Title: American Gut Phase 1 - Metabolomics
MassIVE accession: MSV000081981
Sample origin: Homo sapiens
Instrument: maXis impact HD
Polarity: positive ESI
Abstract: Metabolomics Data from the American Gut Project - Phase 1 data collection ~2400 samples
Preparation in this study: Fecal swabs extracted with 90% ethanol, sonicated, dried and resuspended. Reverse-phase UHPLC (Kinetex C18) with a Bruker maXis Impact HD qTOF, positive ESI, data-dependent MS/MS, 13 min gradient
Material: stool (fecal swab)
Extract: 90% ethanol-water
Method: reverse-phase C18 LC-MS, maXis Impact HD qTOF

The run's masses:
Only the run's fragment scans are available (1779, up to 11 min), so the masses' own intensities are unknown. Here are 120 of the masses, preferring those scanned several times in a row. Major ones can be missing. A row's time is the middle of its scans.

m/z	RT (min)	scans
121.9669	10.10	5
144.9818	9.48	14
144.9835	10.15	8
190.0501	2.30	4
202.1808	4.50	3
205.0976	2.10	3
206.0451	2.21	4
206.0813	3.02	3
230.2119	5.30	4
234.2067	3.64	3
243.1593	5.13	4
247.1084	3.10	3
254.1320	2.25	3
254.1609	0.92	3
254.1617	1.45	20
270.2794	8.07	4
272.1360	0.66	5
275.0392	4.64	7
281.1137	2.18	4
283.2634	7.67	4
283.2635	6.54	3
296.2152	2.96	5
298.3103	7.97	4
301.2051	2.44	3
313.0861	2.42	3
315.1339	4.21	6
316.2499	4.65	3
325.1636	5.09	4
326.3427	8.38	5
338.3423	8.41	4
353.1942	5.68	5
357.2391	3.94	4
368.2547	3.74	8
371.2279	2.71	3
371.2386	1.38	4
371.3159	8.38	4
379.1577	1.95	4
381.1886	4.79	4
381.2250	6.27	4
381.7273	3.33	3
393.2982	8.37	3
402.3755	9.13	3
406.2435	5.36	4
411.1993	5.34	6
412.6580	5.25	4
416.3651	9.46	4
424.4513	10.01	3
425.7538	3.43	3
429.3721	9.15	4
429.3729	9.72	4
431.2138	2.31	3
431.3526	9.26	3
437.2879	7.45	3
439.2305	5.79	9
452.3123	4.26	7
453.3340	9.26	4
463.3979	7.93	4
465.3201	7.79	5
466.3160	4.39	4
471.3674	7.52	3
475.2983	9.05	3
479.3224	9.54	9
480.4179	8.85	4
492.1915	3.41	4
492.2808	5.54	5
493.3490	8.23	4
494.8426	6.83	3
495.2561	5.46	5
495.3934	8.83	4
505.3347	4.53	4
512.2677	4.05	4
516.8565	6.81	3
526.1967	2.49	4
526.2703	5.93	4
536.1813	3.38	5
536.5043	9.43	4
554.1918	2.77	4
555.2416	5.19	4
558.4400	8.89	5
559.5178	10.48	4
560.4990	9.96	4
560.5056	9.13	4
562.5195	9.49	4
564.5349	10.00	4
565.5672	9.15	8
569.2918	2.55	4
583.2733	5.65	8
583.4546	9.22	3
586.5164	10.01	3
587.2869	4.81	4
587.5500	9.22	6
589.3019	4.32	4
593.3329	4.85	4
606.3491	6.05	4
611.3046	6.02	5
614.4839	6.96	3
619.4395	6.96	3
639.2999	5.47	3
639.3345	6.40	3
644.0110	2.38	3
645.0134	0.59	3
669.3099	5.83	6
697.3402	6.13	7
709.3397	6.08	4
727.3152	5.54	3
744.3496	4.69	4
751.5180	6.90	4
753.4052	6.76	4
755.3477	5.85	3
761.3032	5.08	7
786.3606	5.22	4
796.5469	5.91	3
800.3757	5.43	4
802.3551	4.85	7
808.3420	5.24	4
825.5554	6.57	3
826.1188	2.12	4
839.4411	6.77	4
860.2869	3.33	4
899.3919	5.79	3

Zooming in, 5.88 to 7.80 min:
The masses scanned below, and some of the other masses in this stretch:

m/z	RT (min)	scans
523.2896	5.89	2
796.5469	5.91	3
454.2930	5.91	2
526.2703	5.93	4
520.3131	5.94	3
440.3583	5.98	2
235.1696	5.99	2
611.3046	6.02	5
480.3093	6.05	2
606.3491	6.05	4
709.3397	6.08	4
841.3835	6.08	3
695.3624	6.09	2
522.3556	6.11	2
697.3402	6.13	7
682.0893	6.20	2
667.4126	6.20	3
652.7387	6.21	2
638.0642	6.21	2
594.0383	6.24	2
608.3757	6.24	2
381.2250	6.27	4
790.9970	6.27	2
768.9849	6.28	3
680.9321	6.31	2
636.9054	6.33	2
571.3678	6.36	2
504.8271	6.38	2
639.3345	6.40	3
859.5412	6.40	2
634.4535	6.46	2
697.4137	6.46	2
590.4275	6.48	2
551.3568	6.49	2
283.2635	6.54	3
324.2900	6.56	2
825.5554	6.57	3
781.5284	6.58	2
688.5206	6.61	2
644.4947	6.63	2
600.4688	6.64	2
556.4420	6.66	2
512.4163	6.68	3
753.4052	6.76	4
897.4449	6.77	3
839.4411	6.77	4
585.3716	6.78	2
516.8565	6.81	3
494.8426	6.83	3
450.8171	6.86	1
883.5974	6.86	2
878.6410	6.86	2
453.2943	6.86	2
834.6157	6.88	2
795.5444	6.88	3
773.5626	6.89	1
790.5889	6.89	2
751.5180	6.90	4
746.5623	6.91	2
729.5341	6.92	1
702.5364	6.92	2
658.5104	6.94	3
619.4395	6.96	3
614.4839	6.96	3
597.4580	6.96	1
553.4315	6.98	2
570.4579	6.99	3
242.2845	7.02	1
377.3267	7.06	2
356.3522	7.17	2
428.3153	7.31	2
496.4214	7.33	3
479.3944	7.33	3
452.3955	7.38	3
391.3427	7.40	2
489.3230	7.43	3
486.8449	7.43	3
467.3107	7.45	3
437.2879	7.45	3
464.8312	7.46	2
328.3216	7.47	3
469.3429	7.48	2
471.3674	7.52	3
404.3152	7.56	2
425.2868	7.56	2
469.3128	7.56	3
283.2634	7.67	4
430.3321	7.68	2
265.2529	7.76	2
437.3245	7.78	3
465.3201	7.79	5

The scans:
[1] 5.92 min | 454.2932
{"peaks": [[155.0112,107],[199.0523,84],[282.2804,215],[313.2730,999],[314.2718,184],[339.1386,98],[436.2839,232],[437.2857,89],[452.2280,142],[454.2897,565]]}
Level 3: LPE 16:0 | C21H44NO7P | [M+H]+.
Assigned peaks:
- 155.0112 C3H8O5P+
- 199.0523 C9H12O3P+
- 282.2804 C18H36NO+
- 313.2730 C19H37O3+
- 436.2839 C21H43NO6P+
- 454.2897 C21H45NO7P+ (precursor)

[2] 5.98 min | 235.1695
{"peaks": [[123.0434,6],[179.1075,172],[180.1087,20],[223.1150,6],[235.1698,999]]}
Best structure, with high confidence: 3,5-Ditert-butyl-4-hydroxybenzaldehyde, CC(C)(C)c1cc(C=O)cc(C(C)(C)C)c1O (C15H22O2, [M+H]+). (p = 0.91).
Candidates for C15H22O2 [M+H]+, with the chance of each:
- 91% 3,5-Ditert-butyl-4-hydroxybenzaldehyde, CC(C)(C)c1cc(C=O)cc(C(C)(C)C)c1O
- 5% 3,5-Di-tert-butylsalicylaldehyde, CC(C)(C)c1cc(C=O)c(O)c(C(C)(C)C)c1
- 4% not listed
Assigned peaks:
- 179.1075 C11H15O2+
- 235.1698 C15H23O2+ (precursor)

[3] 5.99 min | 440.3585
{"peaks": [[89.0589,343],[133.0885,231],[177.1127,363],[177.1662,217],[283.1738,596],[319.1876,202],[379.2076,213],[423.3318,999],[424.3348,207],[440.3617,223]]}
The ion is C22H50NO7+. (p = 0.99). Class: Organooxygen compounds.
Assigned peaks:
- 89.0589 C4H9O2+
- 177.1127 C8H17O4+
- 283.1738 C12H27O7+
- 423.3318 C22H47O7+
- 440.3617 C22H50NO7+ (precursor)

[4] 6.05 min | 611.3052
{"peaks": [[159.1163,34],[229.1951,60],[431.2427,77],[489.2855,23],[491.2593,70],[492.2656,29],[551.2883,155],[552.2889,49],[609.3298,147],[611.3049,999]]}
Tentative composition C29H48NaO12+. A better scan would help confirm this. (p = 0.80).
Assigned peaks:
- 159.1163 C12H15+
- 229.1951 C17H25+
- 431.2427 C23H36NaO6+
- 491.2593 C25H40NaO8+
- 551.2883 C29H43O10+
- 611.3049 C29H48NaO12+ (precursor)

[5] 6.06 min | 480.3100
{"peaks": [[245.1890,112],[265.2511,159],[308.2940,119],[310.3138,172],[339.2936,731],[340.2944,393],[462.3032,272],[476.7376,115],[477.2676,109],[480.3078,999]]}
The ion is C23H47NO7P+.

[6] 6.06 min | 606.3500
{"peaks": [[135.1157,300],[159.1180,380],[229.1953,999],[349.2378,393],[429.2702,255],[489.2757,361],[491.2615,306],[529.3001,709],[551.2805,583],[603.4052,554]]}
Tentative composition C29H52NO12+. A better scan would help confirm this. (p = 0.81).
Assigned peaks:
- 159.1180 C12H15+
- 229.1953 C17H25+
- 349.2378 C21H33O4+
- 429.2702 C19H41O10+
- 491.2615 C27H39O8+
- 529.3001 C27H45O10+

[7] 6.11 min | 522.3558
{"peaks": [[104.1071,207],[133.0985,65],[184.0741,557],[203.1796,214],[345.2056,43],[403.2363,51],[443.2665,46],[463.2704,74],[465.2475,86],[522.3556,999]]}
[M+H]+ of LPC 18:1, C26H52NO7P (rule-based lipid annotation).
Assigned peaks:
- 104.1071 C5H14NO+
- 184.0741 C5H15NO4P+
- 203.1796 C15H23+
- 345.2056 C14H34O7P+
- 522.3556 C26H53NO7P+ (precursor)

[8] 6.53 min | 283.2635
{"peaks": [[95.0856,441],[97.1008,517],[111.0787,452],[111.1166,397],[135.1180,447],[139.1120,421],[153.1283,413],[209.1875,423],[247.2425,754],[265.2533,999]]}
The ion is C18H35O2+. (p = 1.00).
Assigned peaks:
- 95.0856 C7H11+
- 97.1008 C7H13+
- 111.1166 C8H15+
- 139.1120 C9H15O+
- 153.1283 C10H17O+
- 247.2425 C18H31+
- 265.2533 C18H33O+

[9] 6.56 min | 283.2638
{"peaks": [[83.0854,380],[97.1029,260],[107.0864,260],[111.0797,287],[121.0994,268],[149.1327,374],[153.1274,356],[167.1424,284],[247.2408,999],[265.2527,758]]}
The ion is C18H35O2+. (p = 1.00).
Assigned peaks:
- 83.0854 C6H11+
- 107.0864 C8H11+
- 111.0797 C7H11O+
- 149.1327 C11H17+
- 153.1274 C10H17O+
- 167.1424 C11H19O+
- 247.2408 C18H31+
- 265.2527 C18H33O+

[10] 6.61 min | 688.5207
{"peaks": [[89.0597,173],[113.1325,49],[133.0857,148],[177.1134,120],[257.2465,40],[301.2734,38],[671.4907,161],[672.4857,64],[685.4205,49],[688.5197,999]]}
The ion is C34H74NO12+. (p = 0.95). Class: Organooxygen compounds.
Assigned peaks:
- 89.0597 C4H9O2+
- 113.1325 C8H17+
- 177.1134 C8H17O4+
- 257.2465 C16H33O2+
- 301.2734 C18H37O3+
- 671.4907 C34H71O12+
- 672.4857 C33H70NO12+
- 688.5197 C34H74NO12+ (precursor)

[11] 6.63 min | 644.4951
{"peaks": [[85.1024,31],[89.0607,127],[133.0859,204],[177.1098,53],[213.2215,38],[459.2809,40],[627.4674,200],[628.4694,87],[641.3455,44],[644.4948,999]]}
Likely formula C32H66O11 ([M+NH4]+, ion C32H70NO11+). (p = 0.94). Class: Organooxygen compounds.
Candidates for C32H66O11 [M+NH4]+, with the chance of each:
- 51% CCCCCCCCCCCCOCCOCCOCCOCCOCCOCCOCCOCCOCCOCCO
- 49% not listed
Assigned peaks:
- 89.0607 C4H9O2+
- 213.2215 C14H29O+
- 459.2809 C20H43O11+
- 627.4674 C32H67O11+
- 644.4948 C32H70NO11+ (precursor)

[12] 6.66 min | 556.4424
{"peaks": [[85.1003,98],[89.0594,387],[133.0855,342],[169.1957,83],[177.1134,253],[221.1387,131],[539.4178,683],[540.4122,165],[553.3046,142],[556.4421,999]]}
The ion is C28H62NO9+. (p = 1.00).
Assigned peaks:
- 85.1003 C6H13+
- 89.0594 C4H9O2+
- 169.1957 C12H25+
- 177.1134 C8H17O4+
- 221.1387 C10H21O5+
- 539.4178 C28H59O9+
- 540.4122 C27H58NO9+
- 556.4421 C28H62NO9+ (precursor)

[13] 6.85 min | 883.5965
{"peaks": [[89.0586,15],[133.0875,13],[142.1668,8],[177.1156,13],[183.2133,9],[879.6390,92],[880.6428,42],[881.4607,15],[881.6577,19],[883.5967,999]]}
Tentative composition C43H88NaO16+. This ion alone may not settle the call.

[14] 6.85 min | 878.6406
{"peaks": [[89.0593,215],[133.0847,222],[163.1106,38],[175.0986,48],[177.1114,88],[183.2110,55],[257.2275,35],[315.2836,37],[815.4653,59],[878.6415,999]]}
Tentative composition C43H92NO16+.

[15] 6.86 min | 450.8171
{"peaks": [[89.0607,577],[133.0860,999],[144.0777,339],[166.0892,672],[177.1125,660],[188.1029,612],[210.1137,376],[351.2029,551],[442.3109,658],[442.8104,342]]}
Low-mass fragments fit 89.0607 C4H9O2+.

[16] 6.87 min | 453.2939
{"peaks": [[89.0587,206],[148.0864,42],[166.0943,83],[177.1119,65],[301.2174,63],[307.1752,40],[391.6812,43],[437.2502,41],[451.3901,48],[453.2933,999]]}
Low-mass fragments fit 148.0864 C8H10N3+, 89.0587 C4H9O2+.

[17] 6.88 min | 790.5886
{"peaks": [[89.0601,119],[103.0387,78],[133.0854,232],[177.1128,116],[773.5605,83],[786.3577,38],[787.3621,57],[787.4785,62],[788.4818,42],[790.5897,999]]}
Tentative composition C39H84NO14+. (p = 0.58).
Candidates for C39H80O14 [M+NH4]+, with the chance of each:
- 19% CCCCCCCCCCCCCOCCOCCOCCOCCOCCOCCOCCOCCOCCOCCOCCOCCOCCO
- 3% CC(C)CCCCCCCCCCOCCOCCOCCOCCOCCOCCOCCOCCOCCOCCOCCOCCOCCO
- 78% not listed
Assigned peaks:
- 89.0601 C4H9O2+
- 103.0387 C4H7O3+
- 177.1128 C8H17O4+
- 773.5605 C39H81O14+
- 790.5897 C39H84NO14+ (precursor)

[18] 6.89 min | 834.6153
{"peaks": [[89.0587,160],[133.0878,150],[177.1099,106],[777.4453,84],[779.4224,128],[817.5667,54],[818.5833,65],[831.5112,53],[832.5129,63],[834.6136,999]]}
Tentative composition C41H88NO15+. A better scan would help confirm this.

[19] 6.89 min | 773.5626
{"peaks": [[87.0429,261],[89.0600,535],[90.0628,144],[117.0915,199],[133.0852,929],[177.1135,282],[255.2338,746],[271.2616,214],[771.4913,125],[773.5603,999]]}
Tentative composition C39H81O14+. This ion alone may not settle the call.

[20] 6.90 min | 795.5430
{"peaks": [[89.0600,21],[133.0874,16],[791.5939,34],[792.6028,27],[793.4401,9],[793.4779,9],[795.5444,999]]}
Tentative composition C39H80NaO14+. This ion alone may not settle the call.

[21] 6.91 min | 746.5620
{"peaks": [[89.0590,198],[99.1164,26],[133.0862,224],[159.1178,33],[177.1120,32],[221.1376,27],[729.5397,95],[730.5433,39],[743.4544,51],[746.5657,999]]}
Likely formula C37H76O13 ([M+NH4]+, ion C37H80NO13+). (p = 0.75).
Candidates for C37H76O13 [M+NH4]+, with the chance of each:
- 21% CCCCCCCCCCCCCOCCOCCOCCOCCOCCOCCOCCOCCOCCOCCOCCOCCO
- 3% CC(C)CCCCCCCCCCOCCOCCOCCOCCOCCOCCOCCOCCOCCOCCOCCOCCO
- 76% not listed
Assigned peaks:
- 89.0590 C4H9O2+
- 99.1164 C7H15+
- 159.1178 C12H15+
- 177.1120 C8H17O4+
- 221.1376 C10H21O5+
- 729.5397 C37H77O13+

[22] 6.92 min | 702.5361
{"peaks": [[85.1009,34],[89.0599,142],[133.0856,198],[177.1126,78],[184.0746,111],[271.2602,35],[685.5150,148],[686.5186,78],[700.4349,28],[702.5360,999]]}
Low-mass fragments fit 89.0599 C4H9O2+, 85.1009 C6H13+.

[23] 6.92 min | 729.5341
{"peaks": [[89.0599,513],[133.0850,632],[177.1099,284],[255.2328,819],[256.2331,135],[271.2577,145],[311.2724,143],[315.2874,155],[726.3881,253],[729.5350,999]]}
Comes out with scan 21, and together they fit one molecule, C37H76O13, as [M+NH4]+ there and [M+H]+ here. That would make the ion C37H77O13+.
Candidates for C37H76O13 [M+H]+, with the chance of each:
- 14% CCCCCCCCCCCCCOCCOCCOCCOCCOCCOCCOCCOCCOCCOCCOCCOCCO
- 5% CC(C)CCCCCCCCCCOCCOCCOCCOCCOCCOCCOCCOCCOCCOCCOCCOCCO
- 4% CCCCCCC(CCCCC)COCCOCCOCCOCCOCCOCCOCCOCCOCCOCCOCCOCCO
- 3% CCCCCCCOCCOCCOCCOCCOCCOCCOCCOCCOCCOCCOCCOCCOCCCCCC
- 3% CCCCCCCC(CCCCC)OCCOCCOCCOCCOCCOCCOCCOCCOCCOCCOCCOCCO
- 71% not listed
Assigned peaks:
- 89.0599 C4H9O2+
- 255.2328 C16H31O2+
- 311.2724 C23H35+
- 729.5350 C37H77O13+ (precursor)

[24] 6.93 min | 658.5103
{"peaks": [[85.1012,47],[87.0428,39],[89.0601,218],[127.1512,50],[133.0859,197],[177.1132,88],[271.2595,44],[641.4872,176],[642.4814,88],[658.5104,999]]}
The ion is C33H72NO11+. (p = 0.99). Class: Organooxygen compounds.
Assigned peaks:
- 85.1012 C6H13+
- 89.0601 C4H9O2+
- 177.1132 C8H17O4+
- 641.4872 C33H69O11+
- 642.4814 C32H68NO11+
- 658.5104 C33H72NO11+ (precursor)

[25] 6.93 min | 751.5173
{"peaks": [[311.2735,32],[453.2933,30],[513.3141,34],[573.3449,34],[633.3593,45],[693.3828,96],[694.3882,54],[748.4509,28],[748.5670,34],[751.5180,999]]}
Comes out with scan 21, and together they fit one molecule, C37H76O13, as [M+NH4]+ there and [M+Na]+ here. The ion is then C37H76NaO13+.

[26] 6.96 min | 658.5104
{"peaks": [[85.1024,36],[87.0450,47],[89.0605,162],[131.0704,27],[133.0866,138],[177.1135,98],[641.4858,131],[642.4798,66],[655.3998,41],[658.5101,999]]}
The ion is C33H72NO11+. (p = 0.99). Class: Organooxygen compounds.
Assigned peaks:
- 87.0450 C4H7O2+
- 89.0605 C4H9O2+
- 131.0704 C6H11O3+
- 641.4858 C33H69O11+
- 642.4798 C32H68NO11+
- 658.5101 C33H72NO11+ (precursor)

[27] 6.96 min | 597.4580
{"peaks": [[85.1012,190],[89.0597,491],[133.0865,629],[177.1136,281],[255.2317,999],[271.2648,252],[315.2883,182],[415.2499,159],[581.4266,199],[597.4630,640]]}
Low-mass fragments fit 89.0597 C4H9O2+, 85.1012 C6H13+.

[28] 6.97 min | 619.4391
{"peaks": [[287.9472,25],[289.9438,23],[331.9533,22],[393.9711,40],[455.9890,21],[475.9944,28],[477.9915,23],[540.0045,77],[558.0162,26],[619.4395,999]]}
Tentative composition C31H64NaO10+. This ion alone may not settle the call.

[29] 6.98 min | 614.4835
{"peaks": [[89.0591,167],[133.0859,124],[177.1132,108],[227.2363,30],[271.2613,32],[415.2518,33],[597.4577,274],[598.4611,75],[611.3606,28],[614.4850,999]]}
Tentatively CCCCCCCCCCCCCOCCOCCOCCOCCOCCOCCOCCOCCOCCO or a related isomer (C31H64O10, [M+NH4]+). (p = 0.51). Class: Organooxygen compounds.
Candidates for C31H64O10 [M+NH4]+, with the chance of each:
- 37% CCCCCCCCCCCCCOCCOCCOCCOCCOCCOCCOCCOCCOCCO
- 6% CC(C)CCCCCCCCCCOCCOCCOCCOCCOCCOCCOCCOCCOCCO
- 4% CCCCCCCCCCC(C)COCCOCCOCCOCCOCCOCCOCCOCCOCCO
- 53% not listed
Assigned peaks:
- 89.0591 C4H9O2+
- 177.1132 C8H17O4+
- 227.2363 C15H31O+
- 415.2518 C18H39O10+
- 597.4577 C31H65O10+
- 614.4850 C31H68NO10+ (precursor)

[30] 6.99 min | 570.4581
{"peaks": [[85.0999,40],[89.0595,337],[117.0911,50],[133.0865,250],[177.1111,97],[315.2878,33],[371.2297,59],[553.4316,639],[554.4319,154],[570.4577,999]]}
Likely formula C29H60O9 ([M+NH4]+, ion C29H64NO9+). (p = 0.94). Class: Organooxygen compounds.
Candidates for C29H60O9 [M+NH4]+, with the chance of each:
- 33% CCCCCCCCCCCCCOCCOCCOCCOCCOCCOCCOCCOCCO
- 7% CC(C)CCCCCCCCCCOCCOCCOCCOCCOCCOCCOCCOCCO
- 60% not listed
Assigned peaks:
- 89.0595 C4H9O2+
- 117.0911 C6H13O2+
- 371.2297 C16H35O9+
- 553.4316 C29H61O9+
- 570.4577 C29H64NO9+ (precursor)

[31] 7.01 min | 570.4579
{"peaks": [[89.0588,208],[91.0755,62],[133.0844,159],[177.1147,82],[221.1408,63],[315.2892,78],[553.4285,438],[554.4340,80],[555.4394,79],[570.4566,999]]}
Likely formula C29H60O9 ([M+NH4]+, ion C29H64NO9+). (p = 0.91). Class: Organooxygen compounds.
Candidates for C29H60O9 [M+NH4]+, with the chance of each:
- 33% CCCCCCCCCCCCCOCCOCCOCCOCCOCCOCCOCCOCCO
- 7% CC(C)CCCCCCCCCCOCCOCCOCCOCCOCCOCCOCCOCCO
- 60% not listed
Assigned peaks:
- 89.0588 C4H9O2+
- 91.0755 C4H11O2+
- 177.1147 C11H15NO+•
- 221.1408 C13H19NO2+•
- 553.4285 C29H61O9+
- 570.4566 C29H64NO9+ (precursor)

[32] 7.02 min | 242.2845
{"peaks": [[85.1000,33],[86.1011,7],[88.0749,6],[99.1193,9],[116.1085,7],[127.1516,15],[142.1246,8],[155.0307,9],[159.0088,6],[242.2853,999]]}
The ion is C16H36N+.

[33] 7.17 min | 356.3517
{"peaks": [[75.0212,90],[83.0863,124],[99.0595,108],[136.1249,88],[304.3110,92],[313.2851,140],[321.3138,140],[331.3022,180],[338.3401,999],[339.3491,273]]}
The ion is C22H46NO2+. (p = 0.99).
Assigned peaks:
- 83.0863 C6H11+
- 321.3138 C22H41O+
- 338.3401 C22H44NO+

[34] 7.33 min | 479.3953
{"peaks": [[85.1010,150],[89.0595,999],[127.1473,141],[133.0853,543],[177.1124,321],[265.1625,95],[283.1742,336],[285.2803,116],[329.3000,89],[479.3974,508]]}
Likely formula C26H54O7 ([M+H]+, ion C26H55O7+). (p = 0.96). Class: Organooxygen compounds.
Candidates for C26H54O7 [M+H]+, with the chance of each:
- 47% 3,6,9,12,15,18-Hexaoxadotriacontan-1-ol, CCCCCCCCCCCCCCOCCOCCOCCOCCOCCOCCO
- 53% not listed
Assigned peaks:
- 85.1010 C6H13+
- 127.1473 C9H19+
- 283.1742 C12H27O7+
- 285.2803 C18H37O2+
- 479.3974 C26H55O7+ (precursor)

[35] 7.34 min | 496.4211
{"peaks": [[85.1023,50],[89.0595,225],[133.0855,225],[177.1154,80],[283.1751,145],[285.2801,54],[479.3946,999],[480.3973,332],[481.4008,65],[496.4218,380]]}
Comes out with scan 34, and the two masses fit one molecule, C26H54O7, as [M+H]+ there and [M+NH4]+ here. Tentatively 3,6,9,12,15,18-Hexaoxadotriacontan-1-ol, CCCCCCCCCCCCCCOCCOCCOCCOCCOCCOCCO or a related isomer (C26H54O7, [M+NH4]+). (p = 0.67). Class: Organooxygen compounds.
Assigned peaks:
- 283.1751 C12H27O7+
- 479.3946 C26H55O7+
- 496.4218 C26H58NO7+ (precursor)

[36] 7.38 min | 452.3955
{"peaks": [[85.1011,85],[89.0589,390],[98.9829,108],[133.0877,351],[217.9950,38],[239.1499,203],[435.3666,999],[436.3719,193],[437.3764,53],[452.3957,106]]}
The ion is C24H54NO6+. (p = 0.99). Class: Organooxygen compounds.
Assigned peaks:
- 85.1011 C6H13+
- 239.1499 C10H23O6+
- 435.3666 C24H51O6+
- 452.3957 C24H54NO6+ (precursor)

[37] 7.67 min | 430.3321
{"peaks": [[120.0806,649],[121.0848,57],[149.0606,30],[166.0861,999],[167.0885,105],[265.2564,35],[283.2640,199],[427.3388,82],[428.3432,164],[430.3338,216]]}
C27H43NO3, [M+H]+: FA 18:1 amide of phenylalanine or an isomer (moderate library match). Class: N-acyl amide.
Assigned peaks:
- 120.0806 C8H10N+
- 149.0606 C9H9O2+
- 166.0861 C9H12NO2+
- 430.3338 C27H44NO3+ (precursor)

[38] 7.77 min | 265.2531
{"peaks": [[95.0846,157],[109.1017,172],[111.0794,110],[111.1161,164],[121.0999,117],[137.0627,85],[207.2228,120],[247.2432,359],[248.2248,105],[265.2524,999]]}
The ion is C18H33O+. (p = 0.99).
Assigned peaks:
- 95.0846 C7H11+
- 109.1017 C8H13+
- 111.1161 C8H15+
- 247.2432 C18H31+
- 265.2524 C18H33O+ (precursor)

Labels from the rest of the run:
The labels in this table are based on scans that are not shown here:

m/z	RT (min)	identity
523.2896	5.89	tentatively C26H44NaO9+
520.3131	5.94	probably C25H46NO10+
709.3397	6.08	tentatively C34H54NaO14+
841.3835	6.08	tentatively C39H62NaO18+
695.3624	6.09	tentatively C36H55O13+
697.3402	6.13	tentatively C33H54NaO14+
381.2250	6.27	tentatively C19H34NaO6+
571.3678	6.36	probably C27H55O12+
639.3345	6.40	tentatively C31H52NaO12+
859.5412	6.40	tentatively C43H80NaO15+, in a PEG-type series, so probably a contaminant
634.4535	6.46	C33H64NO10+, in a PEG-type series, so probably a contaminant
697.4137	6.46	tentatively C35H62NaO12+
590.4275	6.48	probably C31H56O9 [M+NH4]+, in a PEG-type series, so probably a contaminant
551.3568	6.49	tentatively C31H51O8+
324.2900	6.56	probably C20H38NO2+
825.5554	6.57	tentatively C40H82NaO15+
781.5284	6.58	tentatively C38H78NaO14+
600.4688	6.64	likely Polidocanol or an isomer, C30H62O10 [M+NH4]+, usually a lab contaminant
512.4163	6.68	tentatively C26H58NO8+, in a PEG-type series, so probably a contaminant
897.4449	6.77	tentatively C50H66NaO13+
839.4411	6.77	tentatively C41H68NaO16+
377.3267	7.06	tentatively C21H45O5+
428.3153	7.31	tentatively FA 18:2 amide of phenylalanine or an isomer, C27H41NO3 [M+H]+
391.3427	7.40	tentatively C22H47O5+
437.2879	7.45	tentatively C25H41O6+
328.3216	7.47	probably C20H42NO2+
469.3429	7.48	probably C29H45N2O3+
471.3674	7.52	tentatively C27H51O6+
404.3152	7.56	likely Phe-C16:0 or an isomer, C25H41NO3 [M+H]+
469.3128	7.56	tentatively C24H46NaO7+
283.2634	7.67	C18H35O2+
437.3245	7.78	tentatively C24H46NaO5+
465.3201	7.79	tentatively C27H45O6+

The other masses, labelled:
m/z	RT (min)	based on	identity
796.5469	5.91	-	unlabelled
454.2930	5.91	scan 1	LPE 16:0, C21H44NO7P [M+H]+
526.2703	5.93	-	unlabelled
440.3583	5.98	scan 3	C22H50NO7+
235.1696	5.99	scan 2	3,5-Ditert-butyl-4-hydroxybenzaldehyde, C15H22O2 [M+H]+, usually a lab contaminant
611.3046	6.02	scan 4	tentatively C29H48NaO12+
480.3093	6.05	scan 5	probably C23H47NO7P+
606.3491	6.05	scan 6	tentatively C29H52NO12+
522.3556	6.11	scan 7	LPC 18:1, C26H52NO7P [M+H]+
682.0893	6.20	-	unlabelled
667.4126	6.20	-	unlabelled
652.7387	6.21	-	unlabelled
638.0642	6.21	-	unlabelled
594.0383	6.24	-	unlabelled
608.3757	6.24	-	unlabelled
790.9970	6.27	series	probably an ethoxylated polymer, in a series 44.026 Da apart in neutral mass
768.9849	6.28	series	probably an ethoxylated polymer, in a series 44.026 Da apart in neutral mass
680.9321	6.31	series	probably an ethoxylated polymer, in a series 44.026 Da apart in neutral mass
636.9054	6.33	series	probably an ethoxylated polymer, in a series 44.026 Da apart in neutral mass
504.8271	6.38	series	probably an ethoxylated polymer, in a series 44.026 Da apart in neutral mass
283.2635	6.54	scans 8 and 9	C18H35O2+
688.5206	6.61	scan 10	C34H74NO12+, in a PEG-type series, so probably a contaminant
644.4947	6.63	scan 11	probably C32H66O11 [M+NH4]+, in a PEG-type series, so probably a contaminant
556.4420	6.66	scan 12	C28H62NO9+, in a PEG-type series, so probably a contaminant
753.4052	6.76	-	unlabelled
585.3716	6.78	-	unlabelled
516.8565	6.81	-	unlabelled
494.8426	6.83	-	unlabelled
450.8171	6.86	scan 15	unlabelled
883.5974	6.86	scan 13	tentatively C43H88NaO16+
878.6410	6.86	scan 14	tentatively C43H92NO16+, in a PEG-type series, so probably a contaminant
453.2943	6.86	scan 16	unlabelled
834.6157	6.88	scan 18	tentatively C41H88NO15+, in a PEG-type series, so probably a contaminant
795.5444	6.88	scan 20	tentatively C39H80NaO14+
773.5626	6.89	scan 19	tentatively C39H81O14+
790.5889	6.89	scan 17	tentatively C39H84NO14+, in a PEG-type series, so probably a contaminant
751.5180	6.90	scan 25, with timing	probably [M+Na]+ of the molecule that gives 746.5623 (C37H76O13), in a PEG-type series, so probably a contaminant
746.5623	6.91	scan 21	probably C37H76O13 [M+NH4]+, in a PEG-type series, so probably a contaminant
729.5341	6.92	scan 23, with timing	probably [M+H]+ of the molecule that gives 746.5623 (C37H76O13), in a PEG-type series, so probably a contaminant
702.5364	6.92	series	probably an ethoxylated polymer, in a series 44.026 Da apart in neutral mass
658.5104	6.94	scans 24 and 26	C33H72NO11+, in a PEG-type series, so probably a contaminant
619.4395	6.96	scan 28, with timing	probably [M+Na]+ of the molecule that gives 614.4839 (tentatively CCCCCCCCCCCCCOCCOCCOCCOCCOCCOCCOCCOCCOCCO or an isomer), usually a lab contaminant
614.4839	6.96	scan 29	tentatively CCCCCCCCCCCCCOCCOCCOCCOCCOCCOCCOCCOCCOCCO or an isomer, C31H64O10 [M+NH4]+, usually a lab contaminant
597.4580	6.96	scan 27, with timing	probably [M+H]+ of the molecule that gives 614.4839 (tentatively CCCCCCCCCCCCCOCCOCCOCCOCCOCCOCCOCCOCCOCCO or an isomer), usually a lab contaminant
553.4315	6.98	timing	probably [M+H]+ of the molecule that gives 570.4579 (C29H60O9), in a PEG-type series, so probably a contaminant
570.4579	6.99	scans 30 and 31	probably C29H60O9 [M+NH4]+, in a PEG-type series, so probably a contaminant
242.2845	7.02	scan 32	probably C16H36N+
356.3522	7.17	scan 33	C22H46NO2+
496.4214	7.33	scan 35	tentatively 3,6,9,12,15,18-Hexaoxadotriacontan-1-ol or an isomer, C26H54O7 [M+NH4]+, usually a lab contaminant
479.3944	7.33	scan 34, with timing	probably [M+H]+ of the molecule that gives 496.4214 (tentatively 3,6,9,12,15,18-Hexaoxadotriacontan-1-ol or an isomer), usually a lab contaminant
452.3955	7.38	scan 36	C24H54NO6+
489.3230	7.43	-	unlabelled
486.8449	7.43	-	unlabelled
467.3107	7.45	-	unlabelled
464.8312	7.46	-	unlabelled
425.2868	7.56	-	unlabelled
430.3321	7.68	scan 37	tentatively FA 18:1 amide of phenylalanine or an isomer, C27H43NO3 [M+H]+
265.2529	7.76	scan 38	C18H33O+

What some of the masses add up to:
- At 6.91 min, 3 masses probably come from one molecule, C37H76O13, in a PEG-type series, so probably a contaminant: 746.5623 [M+NH4]+, 729.5341 [M+H]+ and 751.5180 [M+Na]+.
- At 6.96 min, 3 masses probably come from one molecule, tentatively CCCCCCCCCCCCCOCCOCCOCCOCCOCCOCCOCCOCCOCCO or an isomer (C31H64O10), usually a lab contaminant: 614.4839 [M+NH4]+, 597.4580 [M+H]+ and 619.4395 [M+Na]+.
- At 6.99 min, 2 masses probably come from one molecule, C29H60O9, in a PEG-type series, so probably a contaminant: 570.4579 [M+NH4]+ and 553.4315 [M+H]+.
- At 7.33 min, 2 masses probably come from one molecule, tentatively 3,6,9,12,15,18-Hexaoxadotriacontan-1-ol or an isomer (C26H54O7), usually a lab contaminant: 496.4214 [M+NH4]+ and 479.3944 [M+H]+.